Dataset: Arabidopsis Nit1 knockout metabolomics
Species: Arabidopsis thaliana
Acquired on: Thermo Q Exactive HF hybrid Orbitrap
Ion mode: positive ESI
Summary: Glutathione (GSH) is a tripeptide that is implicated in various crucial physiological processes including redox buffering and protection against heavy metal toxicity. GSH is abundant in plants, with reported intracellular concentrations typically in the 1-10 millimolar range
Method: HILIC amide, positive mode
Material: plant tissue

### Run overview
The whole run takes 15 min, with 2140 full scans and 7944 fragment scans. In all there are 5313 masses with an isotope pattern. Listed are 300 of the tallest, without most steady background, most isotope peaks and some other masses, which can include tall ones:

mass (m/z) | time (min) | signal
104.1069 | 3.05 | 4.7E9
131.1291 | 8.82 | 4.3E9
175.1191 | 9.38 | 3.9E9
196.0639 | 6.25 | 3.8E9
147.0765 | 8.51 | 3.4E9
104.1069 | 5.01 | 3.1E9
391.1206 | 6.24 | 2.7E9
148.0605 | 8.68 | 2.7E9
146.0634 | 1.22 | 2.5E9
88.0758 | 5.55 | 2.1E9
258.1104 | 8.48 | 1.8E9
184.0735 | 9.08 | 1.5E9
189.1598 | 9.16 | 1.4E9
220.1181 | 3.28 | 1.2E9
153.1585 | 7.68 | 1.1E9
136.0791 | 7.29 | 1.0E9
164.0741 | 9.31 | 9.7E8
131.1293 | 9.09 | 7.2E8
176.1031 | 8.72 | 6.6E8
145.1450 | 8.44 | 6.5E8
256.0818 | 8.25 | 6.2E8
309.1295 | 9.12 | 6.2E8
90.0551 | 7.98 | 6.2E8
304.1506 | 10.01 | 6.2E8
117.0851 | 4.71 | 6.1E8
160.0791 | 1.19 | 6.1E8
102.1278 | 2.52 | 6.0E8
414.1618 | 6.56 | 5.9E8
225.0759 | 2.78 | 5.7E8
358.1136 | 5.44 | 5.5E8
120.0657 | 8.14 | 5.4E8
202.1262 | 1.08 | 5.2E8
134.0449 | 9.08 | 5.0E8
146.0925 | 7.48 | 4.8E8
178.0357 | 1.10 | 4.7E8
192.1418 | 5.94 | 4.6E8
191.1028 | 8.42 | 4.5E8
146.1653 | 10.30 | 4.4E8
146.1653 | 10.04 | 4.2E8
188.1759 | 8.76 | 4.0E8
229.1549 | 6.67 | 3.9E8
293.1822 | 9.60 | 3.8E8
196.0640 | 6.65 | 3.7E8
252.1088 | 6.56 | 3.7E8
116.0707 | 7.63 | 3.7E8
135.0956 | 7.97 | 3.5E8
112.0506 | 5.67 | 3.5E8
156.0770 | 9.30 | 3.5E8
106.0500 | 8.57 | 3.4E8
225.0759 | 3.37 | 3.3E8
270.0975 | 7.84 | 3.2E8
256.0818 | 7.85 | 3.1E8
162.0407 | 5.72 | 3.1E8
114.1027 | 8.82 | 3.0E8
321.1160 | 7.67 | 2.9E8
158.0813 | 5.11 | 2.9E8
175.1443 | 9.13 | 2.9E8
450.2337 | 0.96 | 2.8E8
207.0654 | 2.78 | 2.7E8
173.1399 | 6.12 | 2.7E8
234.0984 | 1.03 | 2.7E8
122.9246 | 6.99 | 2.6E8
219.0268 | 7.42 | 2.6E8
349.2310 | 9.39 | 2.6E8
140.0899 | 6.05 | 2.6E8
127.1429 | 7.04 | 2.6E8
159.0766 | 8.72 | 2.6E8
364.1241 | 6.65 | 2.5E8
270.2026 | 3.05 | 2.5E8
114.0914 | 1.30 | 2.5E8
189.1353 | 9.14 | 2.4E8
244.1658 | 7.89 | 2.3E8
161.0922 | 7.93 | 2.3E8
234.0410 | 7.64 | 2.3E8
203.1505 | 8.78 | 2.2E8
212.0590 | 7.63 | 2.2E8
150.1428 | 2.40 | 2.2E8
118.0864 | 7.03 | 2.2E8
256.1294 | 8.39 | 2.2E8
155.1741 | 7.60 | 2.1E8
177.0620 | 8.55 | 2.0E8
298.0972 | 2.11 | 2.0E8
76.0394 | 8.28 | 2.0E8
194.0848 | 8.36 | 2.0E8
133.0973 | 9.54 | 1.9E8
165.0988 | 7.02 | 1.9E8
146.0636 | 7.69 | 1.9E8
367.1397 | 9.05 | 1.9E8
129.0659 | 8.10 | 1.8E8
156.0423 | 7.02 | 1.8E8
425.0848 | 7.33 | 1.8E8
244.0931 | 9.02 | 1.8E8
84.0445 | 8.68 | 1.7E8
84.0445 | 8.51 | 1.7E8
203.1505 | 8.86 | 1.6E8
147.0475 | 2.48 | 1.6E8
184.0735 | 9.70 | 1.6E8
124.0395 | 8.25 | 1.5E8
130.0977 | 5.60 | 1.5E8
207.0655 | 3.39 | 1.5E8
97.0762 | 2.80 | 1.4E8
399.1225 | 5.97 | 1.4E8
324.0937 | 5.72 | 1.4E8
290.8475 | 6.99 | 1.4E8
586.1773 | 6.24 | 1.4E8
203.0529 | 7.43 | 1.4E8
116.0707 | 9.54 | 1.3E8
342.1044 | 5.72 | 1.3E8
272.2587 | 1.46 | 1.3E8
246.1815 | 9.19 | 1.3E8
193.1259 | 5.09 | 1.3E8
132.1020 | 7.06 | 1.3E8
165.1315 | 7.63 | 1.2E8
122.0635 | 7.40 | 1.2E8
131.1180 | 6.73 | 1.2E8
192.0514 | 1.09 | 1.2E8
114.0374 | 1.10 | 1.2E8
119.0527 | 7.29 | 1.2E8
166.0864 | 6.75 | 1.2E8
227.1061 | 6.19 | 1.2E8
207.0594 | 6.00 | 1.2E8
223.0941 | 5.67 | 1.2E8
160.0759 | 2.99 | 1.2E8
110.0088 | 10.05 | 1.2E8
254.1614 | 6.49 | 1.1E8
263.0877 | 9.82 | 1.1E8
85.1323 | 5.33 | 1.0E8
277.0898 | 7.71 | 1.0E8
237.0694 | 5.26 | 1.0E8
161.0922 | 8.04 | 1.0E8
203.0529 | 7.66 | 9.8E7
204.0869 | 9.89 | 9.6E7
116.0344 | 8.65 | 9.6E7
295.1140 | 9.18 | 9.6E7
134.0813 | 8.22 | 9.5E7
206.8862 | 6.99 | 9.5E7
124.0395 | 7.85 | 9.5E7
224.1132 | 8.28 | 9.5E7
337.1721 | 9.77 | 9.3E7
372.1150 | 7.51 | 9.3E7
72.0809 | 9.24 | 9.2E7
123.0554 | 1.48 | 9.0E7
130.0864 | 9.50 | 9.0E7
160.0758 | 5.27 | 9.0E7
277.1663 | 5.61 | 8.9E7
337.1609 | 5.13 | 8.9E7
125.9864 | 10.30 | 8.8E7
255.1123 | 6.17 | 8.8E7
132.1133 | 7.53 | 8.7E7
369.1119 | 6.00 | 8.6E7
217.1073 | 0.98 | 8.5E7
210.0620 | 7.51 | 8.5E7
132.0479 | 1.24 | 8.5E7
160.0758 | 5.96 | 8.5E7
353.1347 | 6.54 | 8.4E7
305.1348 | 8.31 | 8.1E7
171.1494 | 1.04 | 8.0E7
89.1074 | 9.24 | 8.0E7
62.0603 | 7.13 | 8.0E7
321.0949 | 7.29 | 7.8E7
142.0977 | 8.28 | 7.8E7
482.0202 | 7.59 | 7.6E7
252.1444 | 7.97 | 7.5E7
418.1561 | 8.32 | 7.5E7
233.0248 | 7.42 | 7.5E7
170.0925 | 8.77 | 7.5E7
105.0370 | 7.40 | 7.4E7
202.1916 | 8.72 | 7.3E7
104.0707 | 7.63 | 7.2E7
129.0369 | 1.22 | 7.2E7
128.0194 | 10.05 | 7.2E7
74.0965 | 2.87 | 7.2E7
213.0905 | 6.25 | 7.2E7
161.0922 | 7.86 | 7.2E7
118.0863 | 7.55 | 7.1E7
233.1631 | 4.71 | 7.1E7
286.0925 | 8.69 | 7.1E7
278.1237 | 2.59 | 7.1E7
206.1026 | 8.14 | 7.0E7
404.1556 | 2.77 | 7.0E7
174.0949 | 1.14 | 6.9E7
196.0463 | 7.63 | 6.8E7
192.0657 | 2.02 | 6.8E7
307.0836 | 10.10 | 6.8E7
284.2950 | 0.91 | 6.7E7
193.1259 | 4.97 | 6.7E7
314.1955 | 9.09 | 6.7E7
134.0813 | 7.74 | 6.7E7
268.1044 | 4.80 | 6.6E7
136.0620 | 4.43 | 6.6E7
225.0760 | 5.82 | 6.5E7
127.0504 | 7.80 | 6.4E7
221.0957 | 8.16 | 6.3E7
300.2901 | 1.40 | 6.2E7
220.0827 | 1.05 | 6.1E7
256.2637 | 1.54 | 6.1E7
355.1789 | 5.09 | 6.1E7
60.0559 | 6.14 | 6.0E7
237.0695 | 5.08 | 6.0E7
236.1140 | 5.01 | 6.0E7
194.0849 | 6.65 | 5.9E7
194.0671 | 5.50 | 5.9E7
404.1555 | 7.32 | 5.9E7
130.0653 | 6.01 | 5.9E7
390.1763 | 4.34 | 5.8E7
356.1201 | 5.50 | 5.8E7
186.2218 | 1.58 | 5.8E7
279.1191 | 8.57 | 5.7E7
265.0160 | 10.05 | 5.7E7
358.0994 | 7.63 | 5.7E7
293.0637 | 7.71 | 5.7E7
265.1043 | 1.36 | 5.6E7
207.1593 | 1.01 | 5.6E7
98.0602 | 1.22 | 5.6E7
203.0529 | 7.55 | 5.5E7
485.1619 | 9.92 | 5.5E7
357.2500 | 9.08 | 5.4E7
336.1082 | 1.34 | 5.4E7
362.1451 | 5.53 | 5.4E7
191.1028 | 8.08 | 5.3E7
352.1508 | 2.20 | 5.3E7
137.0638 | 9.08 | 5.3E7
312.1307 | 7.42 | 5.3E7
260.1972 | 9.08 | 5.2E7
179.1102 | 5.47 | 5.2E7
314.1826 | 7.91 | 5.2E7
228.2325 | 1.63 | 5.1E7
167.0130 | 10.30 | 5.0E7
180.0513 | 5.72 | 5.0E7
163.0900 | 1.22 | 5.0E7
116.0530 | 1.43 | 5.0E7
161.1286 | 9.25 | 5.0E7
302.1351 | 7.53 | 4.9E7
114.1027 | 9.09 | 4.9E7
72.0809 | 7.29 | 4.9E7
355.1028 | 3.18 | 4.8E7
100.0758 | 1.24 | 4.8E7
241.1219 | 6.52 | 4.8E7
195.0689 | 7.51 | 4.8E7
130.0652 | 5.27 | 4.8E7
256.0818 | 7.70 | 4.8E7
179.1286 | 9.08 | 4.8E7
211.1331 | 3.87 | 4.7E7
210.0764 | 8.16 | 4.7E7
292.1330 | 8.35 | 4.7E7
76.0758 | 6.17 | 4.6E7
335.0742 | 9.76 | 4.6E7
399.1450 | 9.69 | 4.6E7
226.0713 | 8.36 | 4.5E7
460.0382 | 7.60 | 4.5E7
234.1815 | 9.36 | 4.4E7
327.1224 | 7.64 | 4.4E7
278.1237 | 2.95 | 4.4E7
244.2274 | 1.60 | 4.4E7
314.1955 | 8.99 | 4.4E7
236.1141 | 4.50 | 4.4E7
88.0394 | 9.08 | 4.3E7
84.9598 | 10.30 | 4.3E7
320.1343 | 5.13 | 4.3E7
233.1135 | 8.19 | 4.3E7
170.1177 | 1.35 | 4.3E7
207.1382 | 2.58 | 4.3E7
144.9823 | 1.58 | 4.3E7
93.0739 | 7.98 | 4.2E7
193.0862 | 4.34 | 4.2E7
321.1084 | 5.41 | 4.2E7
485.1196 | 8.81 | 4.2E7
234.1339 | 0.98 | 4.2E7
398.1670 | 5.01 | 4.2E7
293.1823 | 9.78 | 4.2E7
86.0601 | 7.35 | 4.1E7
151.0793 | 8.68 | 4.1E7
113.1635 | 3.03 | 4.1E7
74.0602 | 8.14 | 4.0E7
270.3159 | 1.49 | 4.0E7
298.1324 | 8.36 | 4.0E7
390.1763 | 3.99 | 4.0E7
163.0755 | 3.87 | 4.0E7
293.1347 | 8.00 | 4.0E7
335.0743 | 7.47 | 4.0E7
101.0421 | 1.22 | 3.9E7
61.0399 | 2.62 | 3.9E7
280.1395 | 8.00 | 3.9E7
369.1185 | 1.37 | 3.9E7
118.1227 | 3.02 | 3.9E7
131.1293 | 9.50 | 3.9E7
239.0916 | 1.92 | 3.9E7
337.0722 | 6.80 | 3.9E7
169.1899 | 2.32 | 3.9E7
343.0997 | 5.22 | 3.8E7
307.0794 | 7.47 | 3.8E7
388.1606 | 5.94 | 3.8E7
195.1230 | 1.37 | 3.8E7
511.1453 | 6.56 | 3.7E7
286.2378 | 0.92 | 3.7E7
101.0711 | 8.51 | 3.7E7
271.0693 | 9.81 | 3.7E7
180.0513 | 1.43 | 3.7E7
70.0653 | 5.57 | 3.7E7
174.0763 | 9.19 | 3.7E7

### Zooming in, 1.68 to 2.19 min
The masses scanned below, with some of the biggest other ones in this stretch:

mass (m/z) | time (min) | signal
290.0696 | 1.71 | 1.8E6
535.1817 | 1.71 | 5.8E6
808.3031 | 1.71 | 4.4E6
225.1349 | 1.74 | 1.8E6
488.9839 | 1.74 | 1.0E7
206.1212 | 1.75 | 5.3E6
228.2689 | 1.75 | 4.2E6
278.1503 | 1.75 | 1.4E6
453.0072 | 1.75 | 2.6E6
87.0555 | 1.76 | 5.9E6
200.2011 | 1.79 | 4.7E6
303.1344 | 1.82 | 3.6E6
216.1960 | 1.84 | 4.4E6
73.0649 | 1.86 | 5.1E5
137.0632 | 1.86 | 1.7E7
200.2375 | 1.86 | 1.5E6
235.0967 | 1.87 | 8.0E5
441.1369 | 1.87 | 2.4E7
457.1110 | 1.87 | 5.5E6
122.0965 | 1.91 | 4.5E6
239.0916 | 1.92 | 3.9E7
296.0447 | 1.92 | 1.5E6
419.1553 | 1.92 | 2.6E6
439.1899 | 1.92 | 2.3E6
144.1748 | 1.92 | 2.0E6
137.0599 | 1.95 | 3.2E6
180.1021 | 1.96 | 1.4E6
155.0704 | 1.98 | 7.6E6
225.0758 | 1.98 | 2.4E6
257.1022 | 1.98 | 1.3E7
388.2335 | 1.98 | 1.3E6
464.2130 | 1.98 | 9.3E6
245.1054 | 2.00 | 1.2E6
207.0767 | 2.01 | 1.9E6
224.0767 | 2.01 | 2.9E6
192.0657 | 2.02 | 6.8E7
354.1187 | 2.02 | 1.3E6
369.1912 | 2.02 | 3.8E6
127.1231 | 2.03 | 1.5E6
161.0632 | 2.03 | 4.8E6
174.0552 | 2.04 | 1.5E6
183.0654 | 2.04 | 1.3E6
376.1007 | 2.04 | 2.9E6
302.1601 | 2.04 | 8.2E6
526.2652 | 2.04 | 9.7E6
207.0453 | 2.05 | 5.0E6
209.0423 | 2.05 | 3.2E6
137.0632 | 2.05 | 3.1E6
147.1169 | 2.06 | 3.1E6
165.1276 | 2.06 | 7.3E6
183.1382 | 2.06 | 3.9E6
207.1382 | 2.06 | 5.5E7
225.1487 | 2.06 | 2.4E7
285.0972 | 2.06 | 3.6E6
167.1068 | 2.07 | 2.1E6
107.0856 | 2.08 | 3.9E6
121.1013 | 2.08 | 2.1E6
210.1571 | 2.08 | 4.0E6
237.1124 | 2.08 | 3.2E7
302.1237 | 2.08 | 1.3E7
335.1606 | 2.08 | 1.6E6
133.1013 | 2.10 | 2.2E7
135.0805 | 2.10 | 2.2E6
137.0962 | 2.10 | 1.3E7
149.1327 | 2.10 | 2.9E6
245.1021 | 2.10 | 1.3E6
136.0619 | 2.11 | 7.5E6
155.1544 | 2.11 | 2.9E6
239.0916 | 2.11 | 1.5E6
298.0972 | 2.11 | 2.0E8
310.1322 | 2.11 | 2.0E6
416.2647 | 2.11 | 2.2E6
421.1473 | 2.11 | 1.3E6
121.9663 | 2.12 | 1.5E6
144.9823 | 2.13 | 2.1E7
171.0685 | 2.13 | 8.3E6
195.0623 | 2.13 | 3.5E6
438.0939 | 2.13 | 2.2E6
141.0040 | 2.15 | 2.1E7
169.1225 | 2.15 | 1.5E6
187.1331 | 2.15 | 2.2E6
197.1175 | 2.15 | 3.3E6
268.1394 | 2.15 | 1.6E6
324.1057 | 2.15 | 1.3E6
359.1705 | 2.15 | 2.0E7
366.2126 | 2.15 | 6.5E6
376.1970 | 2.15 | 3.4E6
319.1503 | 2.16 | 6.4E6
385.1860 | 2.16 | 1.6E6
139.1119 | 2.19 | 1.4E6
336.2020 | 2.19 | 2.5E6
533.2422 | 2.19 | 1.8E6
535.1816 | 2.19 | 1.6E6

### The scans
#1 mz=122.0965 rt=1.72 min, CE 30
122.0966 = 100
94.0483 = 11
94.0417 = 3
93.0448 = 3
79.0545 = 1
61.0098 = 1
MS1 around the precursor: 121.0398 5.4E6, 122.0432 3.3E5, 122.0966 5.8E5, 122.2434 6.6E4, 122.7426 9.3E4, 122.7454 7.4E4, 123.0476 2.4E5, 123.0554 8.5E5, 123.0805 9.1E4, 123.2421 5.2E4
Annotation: Best ion formula, uncertain: C8H12N+.

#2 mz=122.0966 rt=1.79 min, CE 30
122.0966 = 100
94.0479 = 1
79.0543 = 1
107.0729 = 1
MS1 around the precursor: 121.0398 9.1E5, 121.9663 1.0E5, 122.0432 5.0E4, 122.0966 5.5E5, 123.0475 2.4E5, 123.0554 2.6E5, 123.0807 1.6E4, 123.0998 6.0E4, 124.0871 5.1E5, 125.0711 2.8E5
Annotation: Likely formula C8H11N ([M+H]+, ion C8H12N+).
Possible structures for C8H11N [M+H]+ (probability): 34% 3,5-Xylidine, Cc1cc(C)cc(N)c1; 11% 2,5-Xylidine, Cc1ccc(C)c(N)c1; 9% 2,4,6-Trimethylpyridine, Cc1cc(C)nc(C)c1; 46% something else
Peaks: m/z 122.0966 C8H12N+ (precursor); m/z 107.0729 C7H9N+•; m/z 79.0543 C6H7+ loss of C2H5N

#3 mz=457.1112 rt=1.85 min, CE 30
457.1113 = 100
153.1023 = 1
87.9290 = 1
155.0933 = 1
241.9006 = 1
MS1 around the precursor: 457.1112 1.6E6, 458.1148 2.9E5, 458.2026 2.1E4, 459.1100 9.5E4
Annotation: Best ion formula, uncertain: C21H22NaO10+. A better scan would help confirm this.

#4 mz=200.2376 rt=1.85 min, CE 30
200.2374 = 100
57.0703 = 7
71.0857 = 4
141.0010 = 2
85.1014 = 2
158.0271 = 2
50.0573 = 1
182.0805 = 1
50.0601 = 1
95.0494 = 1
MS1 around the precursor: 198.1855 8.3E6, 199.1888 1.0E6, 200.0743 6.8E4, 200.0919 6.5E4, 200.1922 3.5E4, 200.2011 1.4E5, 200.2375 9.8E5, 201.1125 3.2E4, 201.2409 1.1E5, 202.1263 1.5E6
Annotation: Best ion formula, uncertain: C13H30N+. This spectrum alone may not be enough to confirm it.
Peaks: m/z 200.2374 C13H30N+ (precursor); m/z 85.1014 C6H13+ loss of C7H17N; m/z 71.0857 C5H11+ loss of C8H19N; m/z 57.0703 C4H9+ loss of C9H21N

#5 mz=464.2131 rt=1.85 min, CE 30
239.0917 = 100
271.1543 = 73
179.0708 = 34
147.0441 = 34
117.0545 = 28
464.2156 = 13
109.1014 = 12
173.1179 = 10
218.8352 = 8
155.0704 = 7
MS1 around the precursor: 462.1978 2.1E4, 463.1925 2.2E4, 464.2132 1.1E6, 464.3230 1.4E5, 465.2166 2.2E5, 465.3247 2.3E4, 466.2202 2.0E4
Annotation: Best ion formula, uncertain: C20H34NO11+.
Peaks: m/z 464.2156 C20H34NO11+ (precursor); m/z 271.1543 C14H23O5+ loss of C6H11NO6; m/z 239.0917 C12H15O5+; m/z 179.0708 C10H11O3+; m/z 173.1179 C9H17O3+; m/z 155.0704 C8H11O3+; m/z 147.0441 C9H7O2+; m/z 117.0545 C5H9O3+; m/z 109.1014 C8H13+

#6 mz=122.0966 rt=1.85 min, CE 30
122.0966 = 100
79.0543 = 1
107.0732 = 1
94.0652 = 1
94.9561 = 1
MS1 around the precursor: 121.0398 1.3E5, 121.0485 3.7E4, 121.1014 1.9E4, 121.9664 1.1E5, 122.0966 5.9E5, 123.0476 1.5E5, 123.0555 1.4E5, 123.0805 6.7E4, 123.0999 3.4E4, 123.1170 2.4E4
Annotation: Likely formula C8H11N ([M+H]+, ion C8H12N+).
Possible structures for C8H11N [M+H]+ (probability): 34% 5-Ethyl-2-methylpyridine, CCc1ccc(C)nc1; 9% 3,5-Xylidine, Cc1cc(C)cc(N)c1; 8% 2,4,6-Trimethylpyridine, Cc1cc(C)nc(C)c1; 49% something else
Peaks: m/z 122.0966 C8H12N+ (precursor); m/z 107.0732 C7H9N+•; m/z 94.0652 C6H8N+ loss of C2H4; m/z 79.0543 C6H7+ loss of C2H5N

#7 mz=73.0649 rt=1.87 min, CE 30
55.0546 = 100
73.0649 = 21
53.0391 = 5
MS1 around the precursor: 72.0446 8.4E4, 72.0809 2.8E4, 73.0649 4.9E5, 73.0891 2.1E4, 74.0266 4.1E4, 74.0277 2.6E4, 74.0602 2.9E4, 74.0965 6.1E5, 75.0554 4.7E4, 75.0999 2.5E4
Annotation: The ion is C4H9O+.
Possible structures for C4H8O [M+H]+ (probability): 8% 2-methylpropanal, CC(C)C=O; 8% Butanone, CCC(C)=O; 4% Butanal, CCCC=O; 80% something else
Peaks: m/z 73.0649 C4H9O+ (precursor); m/z 55.0546 C4H7+ loss of H2O

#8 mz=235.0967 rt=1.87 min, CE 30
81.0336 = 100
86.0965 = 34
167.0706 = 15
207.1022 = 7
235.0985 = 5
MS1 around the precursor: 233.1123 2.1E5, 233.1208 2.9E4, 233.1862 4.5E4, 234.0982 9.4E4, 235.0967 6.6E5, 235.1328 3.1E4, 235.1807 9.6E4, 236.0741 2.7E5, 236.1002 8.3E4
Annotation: Low-mass fragments fit 167.0706 C9H11O3+, 86.0965 C5H12N+, 81.0336 C5H5O+.

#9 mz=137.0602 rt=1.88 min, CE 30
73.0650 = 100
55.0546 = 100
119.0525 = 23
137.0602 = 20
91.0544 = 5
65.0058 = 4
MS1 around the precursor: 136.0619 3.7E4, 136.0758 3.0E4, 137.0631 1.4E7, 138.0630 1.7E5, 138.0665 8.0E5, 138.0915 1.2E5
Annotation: Likely formula C8H8O2 ([M+H]+, ion C8H9O2+).

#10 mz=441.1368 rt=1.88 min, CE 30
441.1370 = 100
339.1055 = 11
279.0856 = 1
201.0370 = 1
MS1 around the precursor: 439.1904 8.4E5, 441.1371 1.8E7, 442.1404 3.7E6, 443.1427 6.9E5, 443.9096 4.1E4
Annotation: Likely formula C18H26O11 ([M+Na]+, ion C18H26NaO11+).
Peaks: m/z 441.1370 C18H26NaO11+ (precursor); m/z 339.1055 C14H20NaO8+ loss of C4H6O3; m/z 201.0370 C6H10NaO6+

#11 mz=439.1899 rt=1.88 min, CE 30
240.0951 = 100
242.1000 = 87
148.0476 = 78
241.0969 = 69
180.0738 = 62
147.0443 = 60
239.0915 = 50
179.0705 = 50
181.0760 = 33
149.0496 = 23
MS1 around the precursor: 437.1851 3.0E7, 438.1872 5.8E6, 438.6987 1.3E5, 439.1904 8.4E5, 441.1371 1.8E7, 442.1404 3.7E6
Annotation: No annotation.

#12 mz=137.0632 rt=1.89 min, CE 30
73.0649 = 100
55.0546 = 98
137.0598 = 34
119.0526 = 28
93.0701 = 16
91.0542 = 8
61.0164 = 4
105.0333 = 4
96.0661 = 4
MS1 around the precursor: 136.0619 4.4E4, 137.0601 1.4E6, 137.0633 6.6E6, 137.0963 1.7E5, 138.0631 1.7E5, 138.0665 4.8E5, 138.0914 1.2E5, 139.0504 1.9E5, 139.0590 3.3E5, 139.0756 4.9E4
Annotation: Likely formula C5H12O2S ([M+H]+, ion C5H13O2S+).
Peaks: m/z 119.0526 C5H11OS+ loss of H2O; m/z 73.0649 C4H9O+ loss of CH4OS; m/z 55.0546 C4H7+

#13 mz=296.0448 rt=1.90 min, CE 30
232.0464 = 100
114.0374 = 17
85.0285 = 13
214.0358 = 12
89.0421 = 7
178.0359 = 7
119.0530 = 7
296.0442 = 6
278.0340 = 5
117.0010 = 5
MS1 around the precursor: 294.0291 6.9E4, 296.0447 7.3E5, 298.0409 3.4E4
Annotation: Likely formula C10H17NO3S3 ([M+H]+, ion C10H18NO3S3+).
Peaks: m/z 296.0442 C10H18NO3S3+ (precursor); m/z 278.0340 C10H16NO2S3+ loss of H2O; m/z 232.0464 C9H14NO2S2+ loss of CH4OS; m/z 214.0358 C9H12NOS2+; m/z 178.0359 C6H12NOS2+ loss of C4H6O2S; m/z 119.0530 C5H11OS+ loss of C5H7NO2S2; m/z 117.0010 C4H5O2S+ loss of C6H13NOS2; m/z 114.0374 C5H8NS+ loss of C5H10O3S2; m/z 89.0421 C4H9S+; m/z 85.0285 C4H5O2+

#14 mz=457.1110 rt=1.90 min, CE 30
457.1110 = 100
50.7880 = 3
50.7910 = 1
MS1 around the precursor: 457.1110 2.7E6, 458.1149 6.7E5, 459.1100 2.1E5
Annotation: Appears at about the same time as scan 10, and together they fit one molecule, C18H26O11, as [M+Na]+ there and [M+K]+ here. Going by this scan only: Best ion formula, uncertain: C21H22NaO10+. A better scan would help confirm this.

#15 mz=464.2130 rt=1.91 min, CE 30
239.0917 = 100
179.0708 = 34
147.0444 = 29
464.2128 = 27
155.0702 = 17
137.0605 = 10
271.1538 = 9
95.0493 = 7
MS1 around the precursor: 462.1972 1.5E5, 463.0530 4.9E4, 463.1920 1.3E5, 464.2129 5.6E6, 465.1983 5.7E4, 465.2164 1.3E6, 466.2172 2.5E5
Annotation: Best ion formula, uncertain: C20H34NO11+.
Peaks: m/z 464.2128 C20H34NO11+ (precursor); m/z 271.1538 C14H23O5+ loss of C6H11NO6; m/z 239.0917 C12H15O5+; m/z 179.0708 C10H11O3+; m/z 155.0702 C8H11O3+; m/z 147.0444 C9H7O2+; m/z 137.0605 C8H9O2+; m/z 95.0493 C6H7O+

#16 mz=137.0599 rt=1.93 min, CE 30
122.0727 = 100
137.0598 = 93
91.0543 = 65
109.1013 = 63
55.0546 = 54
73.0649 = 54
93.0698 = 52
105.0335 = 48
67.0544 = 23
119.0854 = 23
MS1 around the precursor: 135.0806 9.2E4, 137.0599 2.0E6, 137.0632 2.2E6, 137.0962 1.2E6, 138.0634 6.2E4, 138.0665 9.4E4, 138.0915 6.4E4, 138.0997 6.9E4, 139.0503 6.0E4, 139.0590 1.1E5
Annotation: Appears at about the same time as scan 15, whose fragments include this mass, so it may be a piece formed before the scan. From this scan alone: Likely formula C8H8O2 ([M+H]+, ion C8H9O2+). The spectrum may be mixed.
Possible structures for C8H8O2 [M+H]+ (probability): 36% Methyl benzoate, COC(=O)c1ccccc1; 9% Phenylacetic acid, O=C(O)Cc1ccccc1; 55% something else
Peaks: m/z 137.0598 C8H9O2+ (precursor); m/z 105.0335 C7H5O+ loss of CH4O; m/z 93.0698 C7H9+ loss of CO2; m/z 91.0543 C7H7+ loss of CH2O2; m/z 67.0544 C5H7+ loss of C3H2O2; m/z 55.0546 C4H7+ loss of C4H2O2

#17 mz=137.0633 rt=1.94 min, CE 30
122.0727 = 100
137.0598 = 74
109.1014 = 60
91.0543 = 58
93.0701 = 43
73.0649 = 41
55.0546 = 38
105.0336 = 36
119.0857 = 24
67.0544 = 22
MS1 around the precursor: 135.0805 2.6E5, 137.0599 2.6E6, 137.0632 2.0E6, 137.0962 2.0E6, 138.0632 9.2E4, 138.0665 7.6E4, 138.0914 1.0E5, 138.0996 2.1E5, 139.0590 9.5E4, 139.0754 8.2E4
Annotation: Low-mass fragments fit 73.0649 C4H9O+. The spectrum may be mixed.

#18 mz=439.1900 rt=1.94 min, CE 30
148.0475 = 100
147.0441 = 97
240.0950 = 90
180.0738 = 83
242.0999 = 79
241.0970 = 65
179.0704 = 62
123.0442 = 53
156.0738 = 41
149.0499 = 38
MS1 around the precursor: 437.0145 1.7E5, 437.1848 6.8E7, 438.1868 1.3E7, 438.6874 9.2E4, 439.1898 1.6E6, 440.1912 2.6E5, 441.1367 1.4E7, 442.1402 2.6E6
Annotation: Low-mass fragments fit 123.0442 C7H7O2+.

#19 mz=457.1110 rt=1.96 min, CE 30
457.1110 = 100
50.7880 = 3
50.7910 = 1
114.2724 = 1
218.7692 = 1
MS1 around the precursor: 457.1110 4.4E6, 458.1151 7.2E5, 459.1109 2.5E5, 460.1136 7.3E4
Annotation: Comes out with scan 10, and the two masses fit one molecule, C18H26O11, as [M+Na]+ there and [M+K]+ here. Without that clue: Best ion formula, uncertain: C21H22NaO10+. A better scan would help confirm this.

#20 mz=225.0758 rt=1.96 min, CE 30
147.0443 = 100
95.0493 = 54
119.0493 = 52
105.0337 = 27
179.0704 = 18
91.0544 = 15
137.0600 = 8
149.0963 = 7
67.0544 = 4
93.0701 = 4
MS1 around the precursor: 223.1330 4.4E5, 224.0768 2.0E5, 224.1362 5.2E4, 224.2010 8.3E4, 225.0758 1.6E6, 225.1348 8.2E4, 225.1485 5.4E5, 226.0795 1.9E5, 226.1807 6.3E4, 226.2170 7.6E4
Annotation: Likely formula C11H12O5 ([M+H]+, ion C11H13O5+).
Peaks: m/z 179.0704 C10H11O3+ loss of CH2O2; m/z 147.0443 C9H7O2+ loss of C2H6O3; m/z 137.0600 C8H9O2+ loss of C3H4O3; m/z 119.0493 C8H7O+ loss of C3H6O4; m/z 105.0337 C7H5O+ loss of C4H8O4; m/z 95.0493 C6H7O+ loss of C5H6O4; m/z 93.0701 C7H9+ loss of C4H4O5; m/z 91.0544 C7H7+ loss of C4H6O5; m/z 67.0544 C5H7+ loss of C6H6O5

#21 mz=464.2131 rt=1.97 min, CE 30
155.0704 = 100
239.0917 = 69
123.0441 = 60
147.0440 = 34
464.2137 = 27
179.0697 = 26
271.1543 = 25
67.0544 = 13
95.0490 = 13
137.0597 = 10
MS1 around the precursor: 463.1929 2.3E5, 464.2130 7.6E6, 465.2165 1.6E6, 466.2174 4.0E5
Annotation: Best ion formula, uncertain: C20H34NO11+.
Peaks: m/z 464.2137 C20H34NO11+ (precursor); m/z 271.1543 C14H23O5+ loss of C6H11NO6; m/z 239.0917 C12H15O5+; m/z 179.0697 C10H11O3+; m/z 155.0704 C8H11O3+; m/z 147.0440 C9H7O2+; m/z 137.0597 C8H9O2+; m/z 123.0441 C7H7O2+; m/z 95.0490 C6H7O+; m/z 67.0544 C5H7+

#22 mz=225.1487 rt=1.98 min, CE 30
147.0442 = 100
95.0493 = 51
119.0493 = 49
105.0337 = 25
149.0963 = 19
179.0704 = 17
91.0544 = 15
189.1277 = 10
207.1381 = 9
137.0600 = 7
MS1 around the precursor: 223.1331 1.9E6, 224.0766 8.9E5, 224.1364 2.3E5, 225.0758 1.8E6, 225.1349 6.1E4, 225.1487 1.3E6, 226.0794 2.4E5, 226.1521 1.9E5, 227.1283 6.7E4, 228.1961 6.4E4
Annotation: Likely formula C13H20O3 ([M+H]+, ion C13H21O3+). The spectrum may be mixed.
Peaks: m/z 207.1381 C13H19O2+ loss of H2O; m/z 189.1277 C13H17O+ loss of 2 H2O; m/z 149.0963 C10H13O+ loss of C3H8O2; m/z 137.0600 C8H9O2+ loss of C5H12O; m/z 119.0493 C8H7O+; m/z 105.0337 C7H5O+; m/z 95.0493 C6H7O+ loss of C7H14O2; m/z 91.0544 C7H7+ loss of C6H14O3

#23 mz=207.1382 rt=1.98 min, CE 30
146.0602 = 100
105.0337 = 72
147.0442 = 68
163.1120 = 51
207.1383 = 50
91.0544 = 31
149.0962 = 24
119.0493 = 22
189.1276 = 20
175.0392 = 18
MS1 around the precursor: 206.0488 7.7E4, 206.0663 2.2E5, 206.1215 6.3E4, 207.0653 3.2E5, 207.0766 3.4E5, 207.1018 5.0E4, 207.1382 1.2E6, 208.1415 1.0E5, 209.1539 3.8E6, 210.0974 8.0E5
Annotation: The ion is C13H19O2+.
Peaks: m/z 207.1383 C13H19O2+ (precursor); m/z 189.1276 C13H17O+ loss of H2O; m/z 163.1120 C11H15O+ loss of C2H4O; m/z 149.0962 C10H13O+ loss of C3H6O; m/z 119.0493 C8H7O+ loss of C5H12O; m/z 105.0337 C7H5O+ loss of C6H14O; m/z 91.0544 C7H7+ loss of C6H12O2

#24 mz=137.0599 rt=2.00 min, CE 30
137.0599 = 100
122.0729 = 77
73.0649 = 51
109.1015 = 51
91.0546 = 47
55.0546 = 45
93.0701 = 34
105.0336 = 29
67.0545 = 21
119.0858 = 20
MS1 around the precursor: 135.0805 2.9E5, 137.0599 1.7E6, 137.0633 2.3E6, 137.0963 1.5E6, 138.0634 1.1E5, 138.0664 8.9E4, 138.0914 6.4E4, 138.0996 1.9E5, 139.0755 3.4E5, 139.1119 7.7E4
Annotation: Elutes with scan 15, whose fragments include this mass, so it may be a piece formed before the scan. Without that clue: Likely formula C8H8O2 ([M+H]+, ion C8H9O2+). The spectrum may be mixed.
Possible structures for C8H8O2 [M+H]+ (probability): 36% Methyl benzoate, COC(=O)c1ccccc1; 9% Phenylacetic acid, O=C(O)Cc1ccccc1; 55% something else
Peaks: m/z 137.0599 C8H9O2+ (precursor); m/z 105.0336 C7H5O+ loss of CH4O; m/z 93.0701 C7H9+ loss of CO2; m/z 91.0546 C7H7+ loss of CH2O2; m/z 67.0545 C5H7+ loss of C3H2O2; m/z 55.0546 C4H7+ loss of C4H2O2

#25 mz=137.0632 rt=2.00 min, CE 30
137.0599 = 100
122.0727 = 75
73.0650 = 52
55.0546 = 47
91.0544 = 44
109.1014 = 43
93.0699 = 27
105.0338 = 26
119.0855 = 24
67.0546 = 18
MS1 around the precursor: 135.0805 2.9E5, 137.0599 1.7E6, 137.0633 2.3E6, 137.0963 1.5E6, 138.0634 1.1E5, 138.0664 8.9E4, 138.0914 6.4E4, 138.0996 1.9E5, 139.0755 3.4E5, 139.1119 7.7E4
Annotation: Low-mass fragments fit 73.0650 C4H9O+. The spectrum may be mixed.

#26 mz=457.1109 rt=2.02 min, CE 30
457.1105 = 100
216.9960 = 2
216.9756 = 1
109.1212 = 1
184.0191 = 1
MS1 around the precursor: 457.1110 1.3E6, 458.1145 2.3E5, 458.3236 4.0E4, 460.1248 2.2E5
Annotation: Elutes with scan 10, and the two masses fit one molecule, C18H26O11, as [M+Na]+ there and [M+K]+ here. Going by this scan only: Best ion formula, uncertain: C21H22NaO10+. A better scan would help confirm this.
Peaks: m/z 457.1105 C21H22NaO10+ (precursor); m/z 216.9960 C5H6NaO8+

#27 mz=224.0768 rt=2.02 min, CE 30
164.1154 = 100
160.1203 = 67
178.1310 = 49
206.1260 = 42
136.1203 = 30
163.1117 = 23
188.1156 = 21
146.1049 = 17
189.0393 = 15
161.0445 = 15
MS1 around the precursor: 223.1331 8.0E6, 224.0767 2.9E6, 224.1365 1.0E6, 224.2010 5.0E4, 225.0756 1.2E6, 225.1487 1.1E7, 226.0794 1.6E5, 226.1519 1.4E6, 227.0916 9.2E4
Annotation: Likely formula C7H10O7 ([M+NH4]+, ion C7H14NO7+). Much of the strong signal is not assigned to this ion.

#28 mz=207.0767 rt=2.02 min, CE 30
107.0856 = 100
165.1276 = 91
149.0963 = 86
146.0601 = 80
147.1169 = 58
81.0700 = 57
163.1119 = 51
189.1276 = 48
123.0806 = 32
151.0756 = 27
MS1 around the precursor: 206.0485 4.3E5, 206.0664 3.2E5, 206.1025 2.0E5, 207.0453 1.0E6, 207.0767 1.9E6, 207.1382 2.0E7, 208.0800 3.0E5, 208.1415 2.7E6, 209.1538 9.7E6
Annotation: The ion is C10H11N2O3+. A better scan would help confirm this. The spectrum may be mixed.

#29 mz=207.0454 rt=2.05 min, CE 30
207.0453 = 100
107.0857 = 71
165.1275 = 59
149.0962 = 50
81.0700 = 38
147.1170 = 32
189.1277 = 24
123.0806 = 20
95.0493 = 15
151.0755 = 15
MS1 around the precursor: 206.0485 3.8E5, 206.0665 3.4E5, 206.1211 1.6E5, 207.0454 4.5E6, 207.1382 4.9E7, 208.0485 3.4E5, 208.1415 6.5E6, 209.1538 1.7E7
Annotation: Unassigned. The spectrum may be mixed.

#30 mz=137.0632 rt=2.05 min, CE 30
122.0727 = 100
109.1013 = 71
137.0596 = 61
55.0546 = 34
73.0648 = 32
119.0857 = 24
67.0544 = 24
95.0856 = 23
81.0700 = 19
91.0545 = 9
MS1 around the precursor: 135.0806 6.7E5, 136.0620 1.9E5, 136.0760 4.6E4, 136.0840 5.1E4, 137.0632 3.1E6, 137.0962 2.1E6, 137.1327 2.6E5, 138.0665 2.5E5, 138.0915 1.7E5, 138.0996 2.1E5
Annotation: Low-mass fragments fit 73.0648 C4H9O+.

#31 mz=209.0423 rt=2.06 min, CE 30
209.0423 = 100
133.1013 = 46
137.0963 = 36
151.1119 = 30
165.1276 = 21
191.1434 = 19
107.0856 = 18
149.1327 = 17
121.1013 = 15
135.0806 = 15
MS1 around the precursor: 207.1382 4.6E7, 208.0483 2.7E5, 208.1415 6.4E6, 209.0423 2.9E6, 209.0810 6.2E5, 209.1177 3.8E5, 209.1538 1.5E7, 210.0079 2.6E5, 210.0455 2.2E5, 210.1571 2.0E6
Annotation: The ion is C8H10NaO5+. This ion alone may not settle the call. Much of the strong signal is not assigned to this ion. The spectrum may be mixed.

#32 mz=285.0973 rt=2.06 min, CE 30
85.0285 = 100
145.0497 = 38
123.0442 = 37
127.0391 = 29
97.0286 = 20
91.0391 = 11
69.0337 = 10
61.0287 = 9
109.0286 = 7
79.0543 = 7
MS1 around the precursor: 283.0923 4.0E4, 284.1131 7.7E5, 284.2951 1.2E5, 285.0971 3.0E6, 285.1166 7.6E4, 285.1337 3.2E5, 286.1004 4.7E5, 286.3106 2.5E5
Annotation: [M+H]+ of C13H16O7; a weak lead is Benzoyl-beta-D-glucoside, O=C(OC1OC(CO)C(O)C(O)C1O)c1ccccc1 or something close to it.
Peaks: m/z 145.0497 C6H9O4+ loss of C7H8O3; m/z 127.0391 C6H7O3+ loss of C7H10O4; m/z 123.0442 C7H7O2+ loss of C6H10O5; m/z 109.0286 C6H5O2+ loss of C7H12O5; m/z 97.0286 C5H5O2+ loss of C8H12O5; m/z 91.0391 C3H7O3+ loss of C10H10O4; m/z 85.0285 C4H5O2+; m/z 79.0543 C6H7+; m/z 69.0337 C4H5O+; m/z 61.0287 C2H5O2+

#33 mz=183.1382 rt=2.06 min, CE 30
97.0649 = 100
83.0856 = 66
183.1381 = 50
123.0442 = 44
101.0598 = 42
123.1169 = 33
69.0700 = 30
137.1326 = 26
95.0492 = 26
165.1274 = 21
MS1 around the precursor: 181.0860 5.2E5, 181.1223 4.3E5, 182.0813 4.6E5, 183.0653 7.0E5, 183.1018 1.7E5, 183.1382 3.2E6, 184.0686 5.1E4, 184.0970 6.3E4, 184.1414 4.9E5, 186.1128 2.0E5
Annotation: Likely formula C11H18O2 ([M+H]+, ion C11H19O2+).
Peaks: m/z 183.1381 C11H19O2+ (precursor); m/z 165.1274 C11H17O+ loss of H2O; m/z 137.1326 C10H17+ loss of CH2O2; m/z 123.1169 C9H15+ loss of C2H4O2; m/z 101.0598 C5H9O2+ loss of C6H10; m/z 97.0649 C6H9O+ loss of C5H10O; m/z 95.0492 C6H7O+ loss of C5H12O; m/z 83.0856 C6H11+ loss of C5H8O2; m/z 69.0700 C5H9+ loss of C6H10O2

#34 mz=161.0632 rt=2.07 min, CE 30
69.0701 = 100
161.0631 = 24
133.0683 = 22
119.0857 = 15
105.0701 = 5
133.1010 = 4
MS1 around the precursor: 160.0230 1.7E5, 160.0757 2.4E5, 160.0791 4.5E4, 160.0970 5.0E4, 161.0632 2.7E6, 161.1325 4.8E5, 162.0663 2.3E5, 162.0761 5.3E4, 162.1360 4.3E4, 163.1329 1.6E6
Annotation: Best ion formula, uncertain: C7H13O2S+.
Peaks: m/z 161.0631 C7H13O2S+ (precursor); m/z 133.0683 C6H13OS+ loss of CO; m/z 69.0701 C5H9+ loss of C2H4O2S

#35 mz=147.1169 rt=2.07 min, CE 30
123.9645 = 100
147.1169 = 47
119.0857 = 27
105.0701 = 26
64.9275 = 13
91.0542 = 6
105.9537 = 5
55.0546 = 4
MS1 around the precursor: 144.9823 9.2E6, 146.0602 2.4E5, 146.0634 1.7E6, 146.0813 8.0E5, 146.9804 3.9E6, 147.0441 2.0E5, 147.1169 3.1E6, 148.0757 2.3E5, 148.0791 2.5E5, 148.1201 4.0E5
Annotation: Best ion formula, uncertain: C11H15+. Much of the strong signal is not assigned to this ion. The spectrum may be mixed.

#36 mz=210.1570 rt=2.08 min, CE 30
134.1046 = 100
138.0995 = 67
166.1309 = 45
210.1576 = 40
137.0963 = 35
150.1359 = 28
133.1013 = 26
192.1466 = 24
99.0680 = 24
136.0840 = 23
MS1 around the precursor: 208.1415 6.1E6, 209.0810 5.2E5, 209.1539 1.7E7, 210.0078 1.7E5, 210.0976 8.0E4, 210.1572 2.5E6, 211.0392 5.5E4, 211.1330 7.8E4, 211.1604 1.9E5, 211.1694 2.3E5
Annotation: The ion is C13H21O2+. What was isolated is the M+1 isotope of that ion.

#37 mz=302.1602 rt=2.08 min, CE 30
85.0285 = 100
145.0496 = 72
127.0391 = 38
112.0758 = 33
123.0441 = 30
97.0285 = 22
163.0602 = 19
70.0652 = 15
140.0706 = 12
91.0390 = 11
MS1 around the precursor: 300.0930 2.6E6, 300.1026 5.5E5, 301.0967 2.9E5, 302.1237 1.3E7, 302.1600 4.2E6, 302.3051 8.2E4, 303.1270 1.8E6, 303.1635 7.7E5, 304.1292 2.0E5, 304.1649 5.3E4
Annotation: The ion is C14H24NO6+.
Peaks: m/z 163.0602 C6H11O5+ loss of C8H13NO; m/z 145.0496 C6H9O4+ loss of C8H15NO2; m/z 127.0391 C6H7O3+ loss of C8H17NO3; m/z 123.0441 C7H7O2+ loss of C7H17NO4; m/z 97.0285 C5H5O2+; m/z 91.0390 C3H7O3+; m/z 85.0285 C4H5O2+

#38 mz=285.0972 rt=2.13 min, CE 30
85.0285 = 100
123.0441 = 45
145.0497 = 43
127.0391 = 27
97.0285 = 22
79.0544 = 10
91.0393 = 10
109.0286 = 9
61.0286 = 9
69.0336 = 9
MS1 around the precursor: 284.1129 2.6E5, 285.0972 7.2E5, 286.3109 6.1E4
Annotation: [M+H]+ of C13H16O7; a weak lead is Benzoyl-beta-D-glucoside, O=C(OC1OC(CO)C(O)C(O)C1O)c1ccccc1 or something close to it. Likely class: Organooxygen compounds.
Peaks: m/z 145.0497 C6H9O4+ loss of C7H8O3; m/z 127.0391 C6H7O3+ loss of C7H10O4; m/z 123.0441 C7H7O2+ loss of C6H10O5; m/z 109.0286 C6H5O2+ loss of C7H12O5; m/z 97.0285 C5H5O2+ loss of C8H12O5; m/z 91.0393 C3H7O3+ loss of C10H10O4; m/z 85.0285 C4H5O2+; m/z 79.0544 C6H7+; m/z 69.0336 C4H5O+; m/z 61.0286 C2H5O2+

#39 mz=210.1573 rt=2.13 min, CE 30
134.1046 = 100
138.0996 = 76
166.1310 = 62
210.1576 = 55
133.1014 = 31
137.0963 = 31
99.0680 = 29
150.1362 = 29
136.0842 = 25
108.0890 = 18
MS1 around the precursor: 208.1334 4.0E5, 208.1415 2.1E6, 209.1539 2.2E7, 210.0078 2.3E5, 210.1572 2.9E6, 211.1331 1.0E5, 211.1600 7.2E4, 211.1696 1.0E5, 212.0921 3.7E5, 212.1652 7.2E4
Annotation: The ion is C13H21O2+. What was isolated is the M+1 isotope of that ion.

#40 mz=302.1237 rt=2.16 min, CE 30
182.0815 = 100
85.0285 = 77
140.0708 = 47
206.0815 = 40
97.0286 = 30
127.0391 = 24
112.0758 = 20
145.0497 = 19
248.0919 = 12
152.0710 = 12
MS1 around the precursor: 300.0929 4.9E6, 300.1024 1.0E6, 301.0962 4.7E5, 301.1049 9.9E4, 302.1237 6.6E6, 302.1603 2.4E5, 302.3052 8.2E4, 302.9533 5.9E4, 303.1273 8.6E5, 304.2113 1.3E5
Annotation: Appears at about the same time as scan 32, and together they fit one molecule, C13H16O7, as [M+H]+ there and [M+NH4]+ here. The ion is then C13H20NO7+.
Peaks: m/z 248.0919 C13H14NO4+ loss of 3 H2O; m/z 206.0815 C11H12NO3+; m/z 182.0815 C9H12NO3+ loss of C4H8O4; m/z 152.0710 C8H10NO2+ loss of C5H10O5; m/z 145.0497 C6H9O4+ loss of C7H11NO3; m/z 140.0708 C7H10NO2+ loss of C6H10O5; m/z 127.0391 C6H7O3+ loss of C7H13NO4; m/z 112.0758 C6H10NO+ loss of C7H10O6; m/z 97.0286 C5H5O2+; m/z 85.0285 C4H5O2+

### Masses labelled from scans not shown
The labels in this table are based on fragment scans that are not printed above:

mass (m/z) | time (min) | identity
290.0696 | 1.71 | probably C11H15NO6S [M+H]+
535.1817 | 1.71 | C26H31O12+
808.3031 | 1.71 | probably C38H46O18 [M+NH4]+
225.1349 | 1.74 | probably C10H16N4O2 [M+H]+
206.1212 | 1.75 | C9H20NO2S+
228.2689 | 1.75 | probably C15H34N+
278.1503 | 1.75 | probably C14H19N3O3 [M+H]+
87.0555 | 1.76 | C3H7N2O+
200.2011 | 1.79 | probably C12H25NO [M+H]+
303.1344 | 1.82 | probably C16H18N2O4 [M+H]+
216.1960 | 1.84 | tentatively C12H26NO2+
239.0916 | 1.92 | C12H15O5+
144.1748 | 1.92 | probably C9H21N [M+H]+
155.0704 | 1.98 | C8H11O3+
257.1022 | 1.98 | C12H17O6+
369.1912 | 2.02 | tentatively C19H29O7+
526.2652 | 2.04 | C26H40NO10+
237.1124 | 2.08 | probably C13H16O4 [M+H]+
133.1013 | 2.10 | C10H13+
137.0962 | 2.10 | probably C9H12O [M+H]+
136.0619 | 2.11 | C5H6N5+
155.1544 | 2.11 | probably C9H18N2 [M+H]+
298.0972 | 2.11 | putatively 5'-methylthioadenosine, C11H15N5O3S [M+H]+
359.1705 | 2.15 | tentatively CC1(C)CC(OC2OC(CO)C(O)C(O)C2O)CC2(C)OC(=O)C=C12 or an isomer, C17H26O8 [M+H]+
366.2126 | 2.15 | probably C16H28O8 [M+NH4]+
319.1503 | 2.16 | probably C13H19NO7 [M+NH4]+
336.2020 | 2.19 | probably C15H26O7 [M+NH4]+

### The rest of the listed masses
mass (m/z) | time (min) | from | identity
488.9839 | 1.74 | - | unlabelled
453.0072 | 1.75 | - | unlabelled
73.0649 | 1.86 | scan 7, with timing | C4H9O+, probably an in-source fragment of the molecule that gives 137.0632 (C5H12O2S)
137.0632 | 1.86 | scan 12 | probably C5H12O2S [M+H]+
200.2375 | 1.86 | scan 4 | tentatively C13H30N+
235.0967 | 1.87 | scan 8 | unlabelled
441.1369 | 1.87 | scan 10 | probably C18H26O11 [M+Na]+
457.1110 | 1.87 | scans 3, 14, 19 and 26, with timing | tentatively C21H22NaO10+, though it may just be [M+K]+ of the molecule that gives 441.1369 (C18H26O11)
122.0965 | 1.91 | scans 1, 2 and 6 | probably C8H11N [M+H]+
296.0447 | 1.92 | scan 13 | probably C10H17NO3S3 [M+H]+
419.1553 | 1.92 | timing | probably [M+H]+ of the molecule that gives 441.1369 (C18H26O11)
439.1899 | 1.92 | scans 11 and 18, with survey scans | probably an isotope peak of 436.1817
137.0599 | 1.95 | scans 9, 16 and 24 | probably C8H8O2 [M+H]+
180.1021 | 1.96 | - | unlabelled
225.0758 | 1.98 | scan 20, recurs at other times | probably C11H12O5 [M+H]+ (perhaps background, or a peak's tail)
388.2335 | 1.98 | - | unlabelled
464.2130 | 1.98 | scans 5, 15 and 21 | tentatively C20H34NO11+
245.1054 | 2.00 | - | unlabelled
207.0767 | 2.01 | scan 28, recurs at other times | probably C10H11N2O3+ (the spectrum may be mixed) (perhaps background, or a peak's tail)
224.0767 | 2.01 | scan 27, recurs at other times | probably C7H10O7 [M+NH4]+ (the spectrum may be mixed) (perhaps background, or a peak's tail)
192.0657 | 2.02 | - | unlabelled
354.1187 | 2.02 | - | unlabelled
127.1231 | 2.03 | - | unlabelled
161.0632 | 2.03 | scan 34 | tentatively C7H13O2S+
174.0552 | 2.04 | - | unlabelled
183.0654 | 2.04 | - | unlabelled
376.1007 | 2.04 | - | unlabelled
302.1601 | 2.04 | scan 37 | C14H24NO6+
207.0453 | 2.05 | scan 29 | unlabelled
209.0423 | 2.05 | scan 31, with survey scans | probably an isotope peak of 207.0453, and not the ion that its scan alone suggests
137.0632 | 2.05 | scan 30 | unlabelled
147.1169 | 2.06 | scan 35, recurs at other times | tentatively C11H15+ (the spectrum may be mixed) (perhaps background, or a peak's tail)
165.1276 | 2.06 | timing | probably [M+H-H2O]+ of the molecule that gives 183.1382 (C11H18O2)
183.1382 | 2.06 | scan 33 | probably C11H18O2 [M+H]+
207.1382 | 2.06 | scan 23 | C13H19O2+
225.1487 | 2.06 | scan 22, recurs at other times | probably C13H20O3 [M+H]+ (the spectrum may be mixed) (perhaps background, or a peak's tail)
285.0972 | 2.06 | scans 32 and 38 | tentatively Benzoyl-beta-D-glucoside or an isomer, C13H16O7 [M+H]+
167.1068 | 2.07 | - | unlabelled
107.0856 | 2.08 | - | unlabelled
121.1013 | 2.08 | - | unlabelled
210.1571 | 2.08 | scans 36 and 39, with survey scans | probably an isotope peak of 209.1538
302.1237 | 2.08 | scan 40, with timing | probably [M+NH4]+ of the molecule that gives 285.0972 (tentatively Benzoyl-beta-D-glucoside or an isomer)
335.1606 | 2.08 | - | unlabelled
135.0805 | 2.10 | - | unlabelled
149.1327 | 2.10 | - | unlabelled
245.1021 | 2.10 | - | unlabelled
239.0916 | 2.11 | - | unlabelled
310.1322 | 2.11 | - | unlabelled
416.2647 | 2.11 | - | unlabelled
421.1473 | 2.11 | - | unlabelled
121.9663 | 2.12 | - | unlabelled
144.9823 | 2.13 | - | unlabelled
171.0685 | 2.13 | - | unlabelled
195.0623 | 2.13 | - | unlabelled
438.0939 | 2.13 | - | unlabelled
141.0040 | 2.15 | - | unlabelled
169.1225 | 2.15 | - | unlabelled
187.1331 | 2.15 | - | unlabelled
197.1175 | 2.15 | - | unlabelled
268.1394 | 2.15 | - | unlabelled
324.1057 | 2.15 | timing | probably [M+Na]+ of the molecule that gives 319.1503 (C13H19NO7)
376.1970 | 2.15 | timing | probably [M+NH4]+ of the molecule that gives 359.1705 (C17H26O8)
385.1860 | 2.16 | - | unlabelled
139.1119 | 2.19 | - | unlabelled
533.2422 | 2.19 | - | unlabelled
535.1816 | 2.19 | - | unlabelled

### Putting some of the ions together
- At 1.86 min, 2 masses probably come from one molecule, C5H12O2S: 137.0632 [M+H]+ and 73.0649 fragment.
- At 1.87 min, 2 masses probably come from one molecule, C18H26O11: 441.1369 [M+Na]+ and 419.1553 [M+H]+.
- At 2.06 min, 2 masses probably come from one molecule, tentatively Benzoyl-beta-D-glucoside or an isomer (C13H16O7): 285.0972 [M+H]+ and 302.1237 [M+NH4]+.
- At 2.06 min, 2 masses probably come from one molecule, C11H18O2: 183.1382 [M+H]+ and 165.1276 [M+H-H2O]+.
- At 2.15 min, 2 masses probably come from one molecule, tentatively CC1(C)CC(OC2OC(CO)C(O)C(O)C2O)CC2(C)OC(=O)C=C12 or an isomer (C17H26O8): 359.1705 [M+H]+ and 376.1970 [M+NH4]+.
- At 2.16 min, 2 masses probably come from one molecule, C13H19NO7: 319.1503 [M+NH4]+ and 324.1057 [M+Na]+.